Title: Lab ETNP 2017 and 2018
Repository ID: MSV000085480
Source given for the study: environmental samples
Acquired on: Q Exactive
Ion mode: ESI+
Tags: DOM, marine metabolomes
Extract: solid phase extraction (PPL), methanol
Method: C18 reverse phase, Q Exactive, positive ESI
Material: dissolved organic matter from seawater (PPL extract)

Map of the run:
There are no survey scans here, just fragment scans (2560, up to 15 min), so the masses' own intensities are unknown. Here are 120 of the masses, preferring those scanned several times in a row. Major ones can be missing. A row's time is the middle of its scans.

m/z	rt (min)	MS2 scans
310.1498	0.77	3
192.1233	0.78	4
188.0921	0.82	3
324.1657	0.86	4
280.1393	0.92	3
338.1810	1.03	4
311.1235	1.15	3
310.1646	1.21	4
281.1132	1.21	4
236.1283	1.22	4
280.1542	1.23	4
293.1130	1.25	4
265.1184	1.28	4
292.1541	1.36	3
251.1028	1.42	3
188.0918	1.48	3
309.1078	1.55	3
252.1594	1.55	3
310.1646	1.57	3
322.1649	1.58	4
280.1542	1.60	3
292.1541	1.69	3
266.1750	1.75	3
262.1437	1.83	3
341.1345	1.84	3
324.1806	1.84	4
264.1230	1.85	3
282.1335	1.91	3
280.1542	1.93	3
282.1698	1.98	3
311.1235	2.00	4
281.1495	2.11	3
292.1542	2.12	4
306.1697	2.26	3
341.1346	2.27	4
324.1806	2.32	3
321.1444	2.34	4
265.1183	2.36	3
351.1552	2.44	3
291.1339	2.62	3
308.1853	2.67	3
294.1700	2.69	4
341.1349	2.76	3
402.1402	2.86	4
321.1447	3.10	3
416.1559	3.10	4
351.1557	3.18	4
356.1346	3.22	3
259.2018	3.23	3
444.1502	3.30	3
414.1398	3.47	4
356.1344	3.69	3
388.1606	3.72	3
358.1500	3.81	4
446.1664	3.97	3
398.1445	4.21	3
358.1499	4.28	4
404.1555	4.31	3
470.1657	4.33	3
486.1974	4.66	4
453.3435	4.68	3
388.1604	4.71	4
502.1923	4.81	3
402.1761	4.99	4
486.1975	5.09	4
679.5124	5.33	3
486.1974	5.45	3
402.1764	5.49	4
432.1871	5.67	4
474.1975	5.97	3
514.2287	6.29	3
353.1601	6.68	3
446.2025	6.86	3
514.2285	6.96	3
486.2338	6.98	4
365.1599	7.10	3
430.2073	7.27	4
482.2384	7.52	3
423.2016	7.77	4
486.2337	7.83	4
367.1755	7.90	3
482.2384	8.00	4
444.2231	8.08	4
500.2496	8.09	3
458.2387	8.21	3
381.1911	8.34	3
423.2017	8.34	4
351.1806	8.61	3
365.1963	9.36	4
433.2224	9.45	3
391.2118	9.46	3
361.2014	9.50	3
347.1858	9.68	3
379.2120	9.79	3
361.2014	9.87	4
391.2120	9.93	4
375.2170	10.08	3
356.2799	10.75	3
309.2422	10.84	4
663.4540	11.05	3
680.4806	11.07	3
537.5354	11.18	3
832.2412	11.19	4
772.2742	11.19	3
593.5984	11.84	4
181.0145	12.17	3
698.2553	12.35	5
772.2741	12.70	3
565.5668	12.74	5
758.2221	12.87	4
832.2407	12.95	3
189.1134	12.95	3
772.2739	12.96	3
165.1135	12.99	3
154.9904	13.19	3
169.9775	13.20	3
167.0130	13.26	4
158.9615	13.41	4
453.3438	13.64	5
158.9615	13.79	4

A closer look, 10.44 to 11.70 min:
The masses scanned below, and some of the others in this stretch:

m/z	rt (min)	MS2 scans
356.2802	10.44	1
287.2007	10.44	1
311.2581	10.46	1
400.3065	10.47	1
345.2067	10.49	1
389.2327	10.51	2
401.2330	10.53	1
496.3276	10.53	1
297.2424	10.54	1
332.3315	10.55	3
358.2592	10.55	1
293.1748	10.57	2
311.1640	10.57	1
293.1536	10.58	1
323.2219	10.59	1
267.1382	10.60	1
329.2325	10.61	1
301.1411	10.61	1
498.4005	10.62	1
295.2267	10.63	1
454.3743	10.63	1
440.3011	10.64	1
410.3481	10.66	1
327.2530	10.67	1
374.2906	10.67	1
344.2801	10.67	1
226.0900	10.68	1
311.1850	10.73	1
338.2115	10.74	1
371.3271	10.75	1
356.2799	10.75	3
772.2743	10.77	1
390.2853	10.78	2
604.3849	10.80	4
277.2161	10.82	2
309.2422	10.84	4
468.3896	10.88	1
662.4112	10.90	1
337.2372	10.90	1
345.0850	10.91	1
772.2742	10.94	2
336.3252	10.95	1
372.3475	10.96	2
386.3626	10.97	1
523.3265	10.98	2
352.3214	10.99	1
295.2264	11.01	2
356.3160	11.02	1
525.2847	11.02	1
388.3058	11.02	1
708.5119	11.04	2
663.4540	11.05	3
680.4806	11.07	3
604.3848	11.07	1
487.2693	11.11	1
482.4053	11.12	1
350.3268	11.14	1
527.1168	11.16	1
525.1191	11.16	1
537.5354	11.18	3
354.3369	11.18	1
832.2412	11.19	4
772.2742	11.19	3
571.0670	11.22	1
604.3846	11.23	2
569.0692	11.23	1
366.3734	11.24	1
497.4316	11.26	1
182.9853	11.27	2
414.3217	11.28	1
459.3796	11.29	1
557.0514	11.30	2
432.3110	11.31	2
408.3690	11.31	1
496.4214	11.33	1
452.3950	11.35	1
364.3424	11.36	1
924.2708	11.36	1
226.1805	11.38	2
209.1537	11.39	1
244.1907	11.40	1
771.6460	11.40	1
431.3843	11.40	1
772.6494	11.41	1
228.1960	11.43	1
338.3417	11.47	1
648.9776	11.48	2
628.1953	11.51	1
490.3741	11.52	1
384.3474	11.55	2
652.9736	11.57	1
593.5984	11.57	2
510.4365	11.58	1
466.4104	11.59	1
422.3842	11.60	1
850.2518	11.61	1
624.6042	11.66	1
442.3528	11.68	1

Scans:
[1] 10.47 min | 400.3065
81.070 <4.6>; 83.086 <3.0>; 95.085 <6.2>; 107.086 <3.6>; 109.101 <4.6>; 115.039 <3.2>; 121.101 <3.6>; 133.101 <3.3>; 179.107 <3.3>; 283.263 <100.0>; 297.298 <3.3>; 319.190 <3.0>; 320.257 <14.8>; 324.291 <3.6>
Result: Tentative composition C22H42NO5+. Confidence 0.63.

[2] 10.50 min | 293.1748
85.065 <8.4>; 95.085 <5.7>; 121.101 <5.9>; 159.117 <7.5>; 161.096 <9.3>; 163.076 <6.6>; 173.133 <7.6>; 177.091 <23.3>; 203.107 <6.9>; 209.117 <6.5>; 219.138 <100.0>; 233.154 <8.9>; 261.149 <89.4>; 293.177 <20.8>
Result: Mass differences fit CH4O to 261.149. Likely formula C17H24O4 ([M+H]+, ion C17H25O4+). Confidence 0.84.

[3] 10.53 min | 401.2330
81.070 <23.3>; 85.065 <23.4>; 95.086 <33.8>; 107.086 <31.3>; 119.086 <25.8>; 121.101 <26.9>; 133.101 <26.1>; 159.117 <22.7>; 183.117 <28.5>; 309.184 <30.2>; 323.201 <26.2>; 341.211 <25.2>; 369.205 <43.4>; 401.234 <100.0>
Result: Mass differences fit C2H4O2 to 341.211. Tentative composition C24H33O5+. Confidence 0.89.

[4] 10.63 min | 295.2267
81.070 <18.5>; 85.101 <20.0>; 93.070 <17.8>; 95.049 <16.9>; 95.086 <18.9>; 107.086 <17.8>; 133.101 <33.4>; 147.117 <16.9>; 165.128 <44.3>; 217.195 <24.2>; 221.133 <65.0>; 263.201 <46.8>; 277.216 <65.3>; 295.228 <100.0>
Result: Mass differences fit H2O to 277.216, CH4O to 263.201. Likely formula C18H30O3 ([M+H]+, ion C18H31O3+). Confidence 0.84.
Chance of each structure for C18H30O3 [M+H]+: 8-(5-hexylfuran-2-yl)octanoic acid, CCCCCCc1ccc(CCCCCCCC(=O)O)o1 16%; none of these 84%

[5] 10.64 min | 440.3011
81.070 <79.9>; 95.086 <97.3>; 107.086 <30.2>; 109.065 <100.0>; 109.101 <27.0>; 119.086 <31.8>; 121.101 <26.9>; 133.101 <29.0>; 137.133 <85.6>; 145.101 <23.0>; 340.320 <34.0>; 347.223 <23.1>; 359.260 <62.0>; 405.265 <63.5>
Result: Mass differences fit H2O + NH3 to 405.265. Tentative composition C24H42NO6+. Confidence 0.81.

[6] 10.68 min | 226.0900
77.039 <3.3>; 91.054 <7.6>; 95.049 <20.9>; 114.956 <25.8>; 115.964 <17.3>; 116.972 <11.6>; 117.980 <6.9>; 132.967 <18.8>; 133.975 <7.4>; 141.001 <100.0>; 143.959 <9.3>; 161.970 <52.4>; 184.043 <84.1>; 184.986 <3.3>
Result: Mass differences fit C3H6 to 184.043. Tentative composition C11H16NO2S+. The call may need more than this one scan. Confidence 0.83.
Chance of each structure for C11H15NO2S [M+H]+: N-pent-4-en-2-ylbenzenesulfonamide, C=CCC(C)NS(=O)(=O)c1ccccc1 14%; none of these 86%

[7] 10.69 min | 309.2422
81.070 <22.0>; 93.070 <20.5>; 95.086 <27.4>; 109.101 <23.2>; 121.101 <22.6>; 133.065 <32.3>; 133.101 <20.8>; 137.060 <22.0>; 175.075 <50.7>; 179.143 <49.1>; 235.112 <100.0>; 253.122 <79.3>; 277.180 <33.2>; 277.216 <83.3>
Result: Mass differences fit CH4O to 277.216. Ion formula C19H33O3+; adduct and structure open. This scan alone may not settle the call. Confidence 0.98.

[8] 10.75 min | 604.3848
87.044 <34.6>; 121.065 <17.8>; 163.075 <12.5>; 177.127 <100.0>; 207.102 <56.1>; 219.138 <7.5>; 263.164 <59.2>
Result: [M+NH4]+ of C34H50O8, probably Cc1cc(CCC(=O)OCCOCCOCCOC(=O)CCc2cc(C)c(O)c(C(C)(C)C)c2)cc(C(C)(C)C)c1O. Confidence 0.85. Class: Benzene and substituted derivatives.
Chance of each structure for C34H50O8 [M+NH4]+: Cc1cc(CCC(=O)OCCOCCOCCOC(=O)CCc2cc(C)c(O)c(C(C)(C)C)c2)cc(C(C)(C)C)c1O 85%; none of these 15%

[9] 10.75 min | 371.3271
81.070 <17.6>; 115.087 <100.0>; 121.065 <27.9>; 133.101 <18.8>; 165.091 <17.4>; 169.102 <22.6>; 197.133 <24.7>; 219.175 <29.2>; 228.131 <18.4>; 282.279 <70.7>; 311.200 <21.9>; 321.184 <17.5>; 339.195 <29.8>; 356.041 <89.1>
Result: Small ions: 169.102 C13H13+, 133.101 C10H13+, 121.065 C8H9O+, 115.087 C5H11N2O+, 81.070 C6H9+.

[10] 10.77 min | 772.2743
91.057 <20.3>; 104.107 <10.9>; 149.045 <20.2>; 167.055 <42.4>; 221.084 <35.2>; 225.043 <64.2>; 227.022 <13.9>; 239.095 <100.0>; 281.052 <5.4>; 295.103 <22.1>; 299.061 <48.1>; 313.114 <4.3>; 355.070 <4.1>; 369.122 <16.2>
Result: Likely siloxane background ion. Confidence 0.95.

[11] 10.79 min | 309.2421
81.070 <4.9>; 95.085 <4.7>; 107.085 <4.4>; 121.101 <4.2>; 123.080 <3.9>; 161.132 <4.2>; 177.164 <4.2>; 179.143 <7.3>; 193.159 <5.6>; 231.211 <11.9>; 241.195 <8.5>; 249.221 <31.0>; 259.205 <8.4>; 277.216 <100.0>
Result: Mass differences fit CH4O to 277.216, C2H4O2 to 249.221. A weak lead: FA 18:3;O methyl ester, C19H32O3, [M+H]+. Confidence 0.69.

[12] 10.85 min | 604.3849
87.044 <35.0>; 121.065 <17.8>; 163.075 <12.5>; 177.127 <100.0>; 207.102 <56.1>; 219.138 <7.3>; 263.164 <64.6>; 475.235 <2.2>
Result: [M+NH4]+ of C34H50O8, probably Cc1cc(CCC(=O)OCCOCCOCCOC(=O)CCc2cc(C)c(O)c(C(C)(C)C)c2)cc(C(C)(C)C)c1O. Confidence 0.85.
Chance of each structure for C34H50O8 [M+NH4]+: Cc1cc(CCC(=O)OCCOCCOCCOC(=O)CCc2cc(C)c(O)c(C(C)(C)C)c2)cc(C(C)(C)C)c1O 85%; none of these 15%

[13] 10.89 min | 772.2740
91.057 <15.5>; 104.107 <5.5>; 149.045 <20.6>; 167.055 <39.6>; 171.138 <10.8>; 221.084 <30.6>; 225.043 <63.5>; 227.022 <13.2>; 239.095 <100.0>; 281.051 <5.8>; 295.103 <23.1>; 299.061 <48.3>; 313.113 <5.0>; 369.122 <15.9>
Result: Likely siloxane background ion. Confidence 0.95.

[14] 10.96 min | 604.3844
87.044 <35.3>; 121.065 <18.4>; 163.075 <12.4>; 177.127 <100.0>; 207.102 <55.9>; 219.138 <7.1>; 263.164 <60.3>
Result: [M+NH4]+ of C34H50O8, probably Cc1cc(CCC(=O)OCCOCCOCCOC(=O)CCc2cc(C)c(O)c(C(C)(C)C)c2)cc(C(C)(C)C)c1O. Confidence 0.85.
Chance of each structure for C34H50O8 [M+NH4]+: Cc1cc(CCC(=O)OCCOCCOCCOC(=O)CCc2cc(C)c(O)c(C(C)(C)C)c2)cc(C(C)(C)C)c1O 85%; none of these 15%

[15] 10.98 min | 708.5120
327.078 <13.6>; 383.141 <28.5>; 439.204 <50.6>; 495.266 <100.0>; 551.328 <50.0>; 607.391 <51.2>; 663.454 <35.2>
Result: Mass differences fit C2H7N to 663.454. Ranked ion formulas (unconfirmed): C44H71NO4P+, score 0.14.

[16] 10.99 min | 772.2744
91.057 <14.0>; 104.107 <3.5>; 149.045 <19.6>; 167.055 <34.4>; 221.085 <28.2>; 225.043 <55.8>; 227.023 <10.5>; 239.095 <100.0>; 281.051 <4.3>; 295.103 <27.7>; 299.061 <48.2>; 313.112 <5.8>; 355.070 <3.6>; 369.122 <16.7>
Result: Likely siloxane background ion. Confidence 0.95.

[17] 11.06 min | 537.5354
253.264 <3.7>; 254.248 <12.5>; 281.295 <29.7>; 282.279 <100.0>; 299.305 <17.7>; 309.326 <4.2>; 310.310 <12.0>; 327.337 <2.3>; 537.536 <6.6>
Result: Tentatively N-[2-(hexadecanoylamino)ethyl]hexadecanamide, CCCCCCCCCCCCCCCC(=O)NCCNC(=O)CCCCCCCCCCCCCCC or a related isomer (C34H68N2O2, [M+H]+). Confidence 0.57. Class: Fatty Acyls.

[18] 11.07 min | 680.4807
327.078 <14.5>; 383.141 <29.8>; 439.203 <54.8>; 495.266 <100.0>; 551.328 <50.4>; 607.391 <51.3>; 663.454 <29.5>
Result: Mass differences fit NH3 to 663.454. [M+NH4]+ of C42H63O4P, probably Tris(2,4-di-tert-butylphenyl)phosphate, CC(C)(C)c1ccc(OP(=O)(Oc2ccc(C(C)(C)C)cc2C(C)(C)C)Oc2ccc(C(C)(C)C)cc2C(C)(C)C)c(C(C)(C)C)c1. Confidence 0.84.
Chance of each structure for C42H63O4P [M+NH4]+: Tris(2,4-di-tert-butylphenyl)phosphate, CC(C)(C)c1ccc(OP(=O)(Oc2ccc(C(C)(C)C)cc2C(C)(C)C)Oc2ccc(C(C)(C)C)cc2C(C)(C)C)c(C(C)(C)C)c1 84%; none of these 16%

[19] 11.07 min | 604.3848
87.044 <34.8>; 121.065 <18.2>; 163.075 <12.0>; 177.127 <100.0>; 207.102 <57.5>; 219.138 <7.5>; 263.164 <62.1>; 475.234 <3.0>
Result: [M+NH4]+ of C34H50O8, probably Cc1cc(CCC(=O)OCCOCCOCCOC(=O)CCc2cc(C)c(O)c(C(C)(C)C)c2)cc(C(C)(C)C)c1O. Confidence 0.85.
Chance of each structure for C34H50O8 [M+NH4]+: Cc1cc(CCC(=O)OCCOCCOCCOC(=O)CCc2cc(C)c(O)c(C(C)(C)C)c2)cc(C(C)(C)C)c1O 85%; none of these 15%

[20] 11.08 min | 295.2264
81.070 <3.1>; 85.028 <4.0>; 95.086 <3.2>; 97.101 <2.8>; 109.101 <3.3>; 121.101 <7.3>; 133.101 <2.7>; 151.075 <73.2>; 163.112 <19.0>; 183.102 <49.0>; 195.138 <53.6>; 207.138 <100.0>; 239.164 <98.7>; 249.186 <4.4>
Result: Mass differences fit C4H8 to 239.164. Likely formula C18H30O3 ([M+H]+, ion C18H31O3+). Confidence 0.86.

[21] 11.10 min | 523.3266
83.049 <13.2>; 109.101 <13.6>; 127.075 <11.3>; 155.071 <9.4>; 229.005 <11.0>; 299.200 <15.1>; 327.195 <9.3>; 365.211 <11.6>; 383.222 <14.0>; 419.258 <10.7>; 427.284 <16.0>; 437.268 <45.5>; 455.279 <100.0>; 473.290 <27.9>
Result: Likely formula C29H46O8 ([M+H]+, ion C29H47O8+). Confidence 0.89.

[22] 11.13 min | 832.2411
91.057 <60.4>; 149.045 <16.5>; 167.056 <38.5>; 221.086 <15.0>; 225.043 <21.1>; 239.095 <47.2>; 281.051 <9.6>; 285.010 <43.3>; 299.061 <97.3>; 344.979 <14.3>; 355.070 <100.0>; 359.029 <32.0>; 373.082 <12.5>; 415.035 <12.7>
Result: Likely siloxane background ion. Confidence 0.95.

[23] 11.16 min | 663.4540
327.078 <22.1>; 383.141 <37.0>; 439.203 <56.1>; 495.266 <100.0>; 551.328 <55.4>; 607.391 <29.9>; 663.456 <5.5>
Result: Comes out with scan 18, and the two masses fit one molecule, C42H63O4P, as [M+NH4]+ there and [M+H]+ here. C42H63O4P, seen as [M+H]+. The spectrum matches Tris(2,4-di-tert-butylphenyl)phosphate, CC(C)(C)c1ccc(OP(=O)(Oc2ccc(C(C)(C)C)cc2C(C)(C)C)Oc2ccc(C(C)(C)C)cc2C(C)(C)C)c(C(C)(C)C)c1 (MSI level 2).

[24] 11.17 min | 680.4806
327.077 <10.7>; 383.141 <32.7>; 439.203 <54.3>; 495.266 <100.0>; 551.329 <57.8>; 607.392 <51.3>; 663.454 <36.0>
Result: Mass differences fit NH3 to 663.454. [M+NH4]+ of C42H63O4P, probably Tris(2,4-di-tert-butylphenyl)phosphate, CC(C)(C)c1ccc(OP(=O)(Oc2ccc(C(C)(C)C)cc2C(C)(C)C)Oc2ccc(C(C)(C)C)cc2C(C)(C)C)c(C(C)(C)C)c1. Confidence 0.84.
Chance of each structure for C42H63O4P [M+NH4]+: Tris(2,4-di-tert-butylphenyl)phosphate, CC(C)(C)c1ccc(OP(=O)(Oc2ccc(C(C)(C)C)cc2C(C)(C)C)Oc2ccc(C(C)(C)C)cc2C(C)(C)C)c(C(C)(C)C)c1 84%; none of these 16%

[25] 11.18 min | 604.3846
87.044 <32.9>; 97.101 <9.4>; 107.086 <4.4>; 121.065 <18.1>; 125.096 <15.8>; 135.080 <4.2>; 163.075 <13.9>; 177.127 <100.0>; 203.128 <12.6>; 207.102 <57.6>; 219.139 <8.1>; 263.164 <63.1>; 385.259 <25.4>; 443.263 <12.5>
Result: [M+NH4]+ of C34H50O8, probably Cc1cc(CCC(=O)OCCOCCOCCOC(=O)CCc2cc(C)c(O)c(C(C)(C)C)c2)cc(C(C)(C)C)c1O. Confidence 0.82.
Chance of each structure for C34H50O8 [M+NH4]+: Cc1cc(CCC(=O)OCCOCCOCCOC(=O)CCc2cc(C)c(O)c(C(C)(C)C)c2)cc(C(C)(C)C)c1O 82%; none of these 18%

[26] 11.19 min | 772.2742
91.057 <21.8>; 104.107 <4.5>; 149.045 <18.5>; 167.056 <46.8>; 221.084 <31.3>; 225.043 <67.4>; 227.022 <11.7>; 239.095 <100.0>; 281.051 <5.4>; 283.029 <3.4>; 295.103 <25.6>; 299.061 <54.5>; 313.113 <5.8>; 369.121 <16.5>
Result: Likely siloxane background ion. Confidence 0.95.

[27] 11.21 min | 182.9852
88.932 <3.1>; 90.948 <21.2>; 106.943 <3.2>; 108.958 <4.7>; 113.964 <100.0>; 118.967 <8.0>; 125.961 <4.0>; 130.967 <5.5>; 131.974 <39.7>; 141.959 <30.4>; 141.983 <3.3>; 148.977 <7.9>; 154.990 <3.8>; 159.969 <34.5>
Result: Probably not a sample metabolite as such: iron adduct ion, FeC5H7N2O2+. Confidence 0.91.

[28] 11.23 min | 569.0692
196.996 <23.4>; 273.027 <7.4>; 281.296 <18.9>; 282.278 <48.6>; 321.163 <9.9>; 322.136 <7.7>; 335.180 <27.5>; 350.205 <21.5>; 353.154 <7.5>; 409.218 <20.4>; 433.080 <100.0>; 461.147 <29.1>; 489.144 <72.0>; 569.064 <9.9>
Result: Likely formula C29H30Br2O2 ([M+H]+, ion C29H31Br2O2+). Confidence 0.74.

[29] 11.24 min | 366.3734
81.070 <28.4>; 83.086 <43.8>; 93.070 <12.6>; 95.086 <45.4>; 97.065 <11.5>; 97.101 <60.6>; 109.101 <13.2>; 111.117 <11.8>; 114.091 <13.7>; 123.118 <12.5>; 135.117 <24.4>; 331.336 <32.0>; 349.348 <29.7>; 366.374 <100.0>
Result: Mass differences fit NH3 to 349.348, H2O + NH3 to 331.336. Likely formula C24H47NO ([M+H]+, ion C24H48NO+). Confidence 0.85.

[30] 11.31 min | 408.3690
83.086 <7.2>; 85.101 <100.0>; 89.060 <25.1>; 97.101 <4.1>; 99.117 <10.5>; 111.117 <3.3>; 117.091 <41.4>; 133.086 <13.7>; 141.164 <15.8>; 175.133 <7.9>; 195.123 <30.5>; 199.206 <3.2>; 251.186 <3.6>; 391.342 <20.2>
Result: Mass differences fit NH3 to 391.342. Likely formula C22H46O5 ([M+NH4]+, ion C22H50NO5+). Confidence 0.98.
Chance of each structure for C22H46O5 [M+NH4]+: CCCCCCCCCCOCC(C)OCC(C)OCC(C)OCC(C)O 25%; 2-[2-[2-(2-tetradecoxyethoxy)ethoxy]ethoxy]ethanol, CCCCCCCCCCCCCCOCCOCCOCCOCCO 14%; 1-[2-[2-[2-(2-butoxyethoxy)ethoxy]ethoxy]ethoxy]decane, CCCCCCCCCCOCCOCCOCCOCCOCCCC 10%; none of these 51%

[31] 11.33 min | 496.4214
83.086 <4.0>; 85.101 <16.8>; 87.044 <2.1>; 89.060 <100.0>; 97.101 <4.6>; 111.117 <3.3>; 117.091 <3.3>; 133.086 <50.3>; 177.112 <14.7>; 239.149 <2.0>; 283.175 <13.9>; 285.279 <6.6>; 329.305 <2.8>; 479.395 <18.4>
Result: Mass differences fit NH3 to 479.395. Tentatively 3,6,9,12,15,18-Hexaoxadotriacontan-1-ol, CCCCCCCCCCCCCCOCCOCCOCCOCCOCCOCCO or a related isomer (C26H54O7, [M+NH4]+). Confidence 0.59.

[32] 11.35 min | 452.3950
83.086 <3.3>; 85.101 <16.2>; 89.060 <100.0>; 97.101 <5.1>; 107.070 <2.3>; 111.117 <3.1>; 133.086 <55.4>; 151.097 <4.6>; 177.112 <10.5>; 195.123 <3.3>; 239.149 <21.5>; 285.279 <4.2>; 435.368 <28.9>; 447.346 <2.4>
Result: Mass differences fit NH3 to 435.368. Tentatively CCCCCCCCCCCCCCOCCOCCOCCOCCOCCO or a related isomer (C24H50O6, [M+NH4]+). Confidence 0.54.

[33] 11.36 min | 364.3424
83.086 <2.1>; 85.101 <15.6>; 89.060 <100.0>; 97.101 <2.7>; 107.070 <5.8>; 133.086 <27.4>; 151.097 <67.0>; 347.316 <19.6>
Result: Mass differences fit NH3 to 347.316. Tentatively 2-[2-(2-tetradecoxyethoxy)ethoxy]ethanol, CCCCCCCCCCCCCCOCCOCCOCCO or a related isomer (C20H42O4, [M+NH4]+). Confidence 0.61.

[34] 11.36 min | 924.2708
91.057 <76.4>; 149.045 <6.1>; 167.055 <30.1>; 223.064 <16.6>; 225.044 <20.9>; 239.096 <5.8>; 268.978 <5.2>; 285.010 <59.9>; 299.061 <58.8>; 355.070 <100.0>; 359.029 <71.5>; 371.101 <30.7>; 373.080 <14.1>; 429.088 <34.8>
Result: Likely siloxane background ion. Confidence 0.95.

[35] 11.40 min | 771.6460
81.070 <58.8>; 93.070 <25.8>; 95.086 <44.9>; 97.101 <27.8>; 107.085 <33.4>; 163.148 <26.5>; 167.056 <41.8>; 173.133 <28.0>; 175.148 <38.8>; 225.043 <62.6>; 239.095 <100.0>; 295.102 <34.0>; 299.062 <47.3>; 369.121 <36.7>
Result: Tentative composition C44H87N2O8+. Another ion of the same compound would help confirm this. Confidence 0.52.

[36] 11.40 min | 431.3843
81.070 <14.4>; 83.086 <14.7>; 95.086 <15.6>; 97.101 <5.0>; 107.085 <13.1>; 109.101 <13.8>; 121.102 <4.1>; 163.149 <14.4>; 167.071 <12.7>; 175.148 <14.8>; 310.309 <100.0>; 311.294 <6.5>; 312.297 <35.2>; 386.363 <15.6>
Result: Mass differences fit CH3NO to 386.363. Tentative composition C24H51N2O4+. Another ion of the same compound would help confirm this. Confidence 0.53.

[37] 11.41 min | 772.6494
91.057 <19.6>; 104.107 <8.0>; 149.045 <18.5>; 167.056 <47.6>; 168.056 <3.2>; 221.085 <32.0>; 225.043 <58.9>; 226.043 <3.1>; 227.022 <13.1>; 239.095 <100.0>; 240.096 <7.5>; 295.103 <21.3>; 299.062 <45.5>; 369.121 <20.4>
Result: Likely siloxane background ion. Confidence 0.95.

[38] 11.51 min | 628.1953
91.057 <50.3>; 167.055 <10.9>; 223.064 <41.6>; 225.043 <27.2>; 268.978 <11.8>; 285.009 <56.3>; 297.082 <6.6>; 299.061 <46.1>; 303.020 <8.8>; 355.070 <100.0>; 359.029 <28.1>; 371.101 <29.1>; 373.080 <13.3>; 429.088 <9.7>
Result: Likely siloxane background ion. Confidence 0.95.

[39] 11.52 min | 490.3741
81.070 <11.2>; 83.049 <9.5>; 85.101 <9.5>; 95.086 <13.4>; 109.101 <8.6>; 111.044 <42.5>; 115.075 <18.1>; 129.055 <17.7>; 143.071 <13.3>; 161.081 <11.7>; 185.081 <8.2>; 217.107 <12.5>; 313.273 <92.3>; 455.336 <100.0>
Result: Mass differences fit H2O + NH3 to 455.336. Tentatively CCCCCCCCCCCC(=O)OC(CO)COC(=O)CCCCCCCC(=O)OCC or a related isomer (C26H48O7, [M+NH4]+). Confidence 0.53.

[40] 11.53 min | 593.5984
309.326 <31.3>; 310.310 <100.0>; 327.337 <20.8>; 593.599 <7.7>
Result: Likely CCCCCCCCCCCCCCCCCC(=O)NCCNC(=O)CCCCCCCCCCCCCCCCC or a close isomer (C38H76N2O2, [M+H]+). Confidence 0.75.

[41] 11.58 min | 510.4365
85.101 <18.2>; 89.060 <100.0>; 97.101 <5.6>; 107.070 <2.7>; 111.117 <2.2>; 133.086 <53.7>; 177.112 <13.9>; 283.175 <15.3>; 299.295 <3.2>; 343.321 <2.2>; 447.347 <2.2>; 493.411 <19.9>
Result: Mass differences fit NH3 to 493.411. Tentatively CCCCCCCCCCCCCCCOCCOCCOCCOCCOCCOCCO or a related isomer (C27H56O7, [M+NH4]+). Confidence 0.50. Class: Organooxygen compounds.

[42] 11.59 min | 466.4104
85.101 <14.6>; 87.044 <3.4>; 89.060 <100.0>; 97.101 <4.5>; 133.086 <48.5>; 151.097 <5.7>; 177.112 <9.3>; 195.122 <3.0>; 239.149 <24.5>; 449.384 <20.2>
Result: Mass differences fit NH3 to 449.384. Tentatively CCCCCCCCCCCCCCCOCCOCCOCCOCCOCCO or a related isomer (C25H52O6, [M+NH4]+). Confidence 0.54.

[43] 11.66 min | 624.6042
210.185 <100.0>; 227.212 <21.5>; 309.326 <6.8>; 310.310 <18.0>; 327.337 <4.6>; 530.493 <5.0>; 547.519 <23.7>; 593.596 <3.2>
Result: Ranked ion formulas (unconfirmed): C38H78N3O3+, score 0.10.

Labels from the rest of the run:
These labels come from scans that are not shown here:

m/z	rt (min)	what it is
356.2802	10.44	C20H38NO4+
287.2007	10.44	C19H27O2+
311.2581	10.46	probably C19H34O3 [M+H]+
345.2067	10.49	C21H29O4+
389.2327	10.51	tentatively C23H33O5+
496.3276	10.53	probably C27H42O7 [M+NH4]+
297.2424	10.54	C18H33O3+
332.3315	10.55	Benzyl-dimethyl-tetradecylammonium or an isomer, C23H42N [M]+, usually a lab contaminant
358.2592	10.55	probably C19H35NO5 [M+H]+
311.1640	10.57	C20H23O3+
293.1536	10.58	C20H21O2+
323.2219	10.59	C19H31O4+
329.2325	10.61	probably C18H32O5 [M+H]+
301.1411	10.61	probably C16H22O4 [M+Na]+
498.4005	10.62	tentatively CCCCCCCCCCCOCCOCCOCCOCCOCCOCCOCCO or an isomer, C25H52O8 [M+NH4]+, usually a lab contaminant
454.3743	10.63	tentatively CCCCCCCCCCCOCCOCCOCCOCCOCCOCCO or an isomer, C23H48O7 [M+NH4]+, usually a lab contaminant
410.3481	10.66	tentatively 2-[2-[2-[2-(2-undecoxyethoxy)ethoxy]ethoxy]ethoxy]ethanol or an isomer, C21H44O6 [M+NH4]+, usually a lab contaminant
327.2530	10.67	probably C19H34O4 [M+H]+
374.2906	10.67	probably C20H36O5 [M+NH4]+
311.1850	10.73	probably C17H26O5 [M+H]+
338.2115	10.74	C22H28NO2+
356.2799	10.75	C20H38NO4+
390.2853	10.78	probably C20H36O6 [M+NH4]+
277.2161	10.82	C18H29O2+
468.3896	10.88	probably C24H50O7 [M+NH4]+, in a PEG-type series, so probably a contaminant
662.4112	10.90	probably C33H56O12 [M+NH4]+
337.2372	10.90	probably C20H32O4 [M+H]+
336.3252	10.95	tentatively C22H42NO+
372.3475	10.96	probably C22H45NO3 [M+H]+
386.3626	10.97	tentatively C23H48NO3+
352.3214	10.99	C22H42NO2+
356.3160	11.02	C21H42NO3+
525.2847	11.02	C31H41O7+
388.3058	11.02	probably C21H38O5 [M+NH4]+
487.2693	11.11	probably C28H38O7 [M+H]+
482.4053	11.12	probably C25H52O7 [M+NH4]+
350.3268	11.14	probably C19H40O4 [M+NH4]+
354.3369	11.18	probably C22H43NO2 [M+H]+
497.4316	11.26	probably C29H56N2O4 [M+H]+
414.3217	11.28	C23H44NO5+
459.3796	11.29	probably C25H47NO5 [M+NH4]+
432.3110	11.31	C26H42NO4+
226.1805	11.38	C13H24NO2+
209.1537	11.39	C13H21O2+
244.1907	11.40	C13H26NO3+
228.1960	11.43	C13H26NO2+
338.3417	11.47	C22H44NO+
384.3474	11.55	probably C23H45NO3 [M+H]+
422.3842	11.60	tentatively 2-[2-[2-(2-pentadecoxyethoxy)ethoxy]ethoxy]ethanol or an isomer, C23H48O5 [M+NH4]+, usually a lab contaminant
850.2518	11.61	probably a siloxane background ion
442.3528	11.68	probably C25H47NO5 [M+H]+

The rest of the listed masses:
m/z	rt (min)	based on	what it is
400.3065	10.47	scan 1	tentatively C22H42NO5+
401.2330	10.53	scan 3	tentatively C24H33O5+
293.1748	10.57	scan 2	probably C17H24O4 [M+H]+
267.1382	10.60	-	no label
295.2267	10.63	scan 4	probably C18H30O3 [M+H]+
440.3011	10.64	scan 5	tentatively C24H42NO6+
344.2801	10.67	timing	probably [M+NH4]+ of the molecule that gives 327.2530 (C19H34O4)
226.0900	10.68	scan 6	tentatively C11H16NO2S+
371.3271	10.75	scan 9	no label
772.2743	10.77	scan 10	probably a siloxane background ion
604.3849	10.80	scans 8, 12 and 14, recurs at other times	likely Cc1cc(CCC(=O)OCCOCCOCCOC(=O)CCc2cc(C)c(O)c(C(C)(C)C)c2)cc(C(C)(C)C)c1O, C34H50O8 [M+NH4]+, usually a lab contaminant (perhaps background, or a peak's tail)
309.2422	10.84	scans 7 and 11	tentatively FA 18:3;O methyl ester, C19H32O3 [M+H]+
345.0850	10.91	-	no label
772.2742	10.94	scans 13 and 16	probably a siloxane background ion
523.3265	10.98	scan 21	probably C29H46O8 [M+H]+
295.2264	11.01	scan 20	probably C18H30O3 [M+H]+
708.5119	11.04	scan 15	no label
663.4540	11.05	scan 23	putatively Tris(2,4-di-tert-butylphenyl)phosphate, C42H63O4P [M+H]+, usually a lab contaminant
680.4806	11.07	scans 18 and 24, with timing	probably [M+NH4]+ of the molecule that gives 663.4540 (putatively Tris(2,4-di-tert-butylphenyl)phosphate), usually a lab contaminant
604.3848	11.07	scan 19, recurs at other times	likely Cc1cc(CCC(=O)OCCOCCOCCOC(=O)CCc2cc(C)c(O)c(C(C)(C)C)c2)cc(C(C)(C)C)c1O, C34H50O8 [M+NH4]+, usually a lab contaminant (perhaps background, or a peak's tail)
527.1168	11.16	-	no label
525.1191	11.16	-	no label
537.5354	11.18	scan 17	tentatively N-[2-(hexadecanoylamino)ethyl]hexadecanamide or an isomer, C34H68N2O2 [M+H]+, usually a lab contaminant
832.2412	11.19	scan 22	probably a siloxane background ion
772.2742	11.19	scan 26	probably a siloxane background ion
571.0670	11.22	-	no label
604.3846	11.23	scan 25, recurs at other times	likely Cc1cc(CCC(=O)OCCOCCOCCOC(=O)CCc2cc(C)c(O)c(C(C)(C)C)c2)cc(C(C)(C)C)c1O, C34H50O8 [M+NH4]+, usually a lab contaminant (perhaps background, or a peak's tail)
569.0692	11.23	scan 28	probably C29H30Br2O2 [M+H]+
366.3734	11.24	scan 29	probably C24H47NO [M+H]+
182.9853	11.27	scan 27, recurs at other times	probably an iron adduct ion (perhaps background, or a peak's tail)
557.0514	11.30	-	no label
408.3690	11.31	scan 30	probably C22H46O5 [M+NH4]+
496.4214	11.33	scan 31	tentatively 3,6,9,12,15,18-Hexaoxadotriacontan-1-ol or an isomer, C26H54O7 [M+NH4]+, usually a lab contaminant
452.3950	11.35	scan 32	tentatively CCCCCCCCCCCCCCOCCOCCOCCOCCOCCO or an isomer, C24H50O6 [M+NH4]+, usually a lab contaminant
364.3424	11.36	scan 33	tentatively 2-[2-(2-tetradecoxyethoxy)ethoxy]ethanol or an isomer, C20H42O4 [M+NH4]+, usually a lab contaminant
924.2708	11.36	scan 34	probably a siloxane background ion
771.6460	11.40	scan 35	tentatively C44H87N2O8+
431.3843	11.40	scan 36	tentatively C24H51N2O4+
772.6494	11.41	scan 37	probably a siloxane background ion
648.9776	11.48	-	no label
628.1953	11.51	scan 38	probably a siloxane background ion
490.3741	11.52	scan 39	tentatively CCCCCCCCCCCC(=O)OC(CO)COC(=O)CCCCCCCC(=O)OCC or an isomer, C26H48O7 [M+NH4]+
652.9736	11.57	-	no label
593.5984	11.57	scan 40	likely CCCCCCCCCCCCCCCCCC(=O)NCCNC(=O)CCCCCCCCCCCCCCCCC or an isomer, C38H76N2O2 [M+H]+, usually a lab contaminant
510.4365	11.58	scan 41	tentatively CCCCCCCCCCCCCCCOCCOCCOCCOCCOCCOCCO or an isomer, C27H56O7 [M+NH4]+, usually a lab contaminant
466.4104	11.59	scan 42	tentatively CCCCCCCCCCCCCCCOCCOCCOCCOCCOCCO or an isomer, C25H52O6 [M+NH4]+, usually a lab contaminant
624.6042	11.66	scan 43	no label

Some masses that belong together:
- At 10.67 min, 2 masses probably come from one molecule, C19H34O4: 327.2530 [M+H]+ and 344.2801 [M+NH4]+.
- At 11.05 min, 2 masses probably come from one molecule, putatively Tris(2,4-di-tert-butylphenyl)phosphate (C42H63O4P), usually a lab contaminant: 663.4540 [M+H]+ and 680.4806 [M+NH4]+.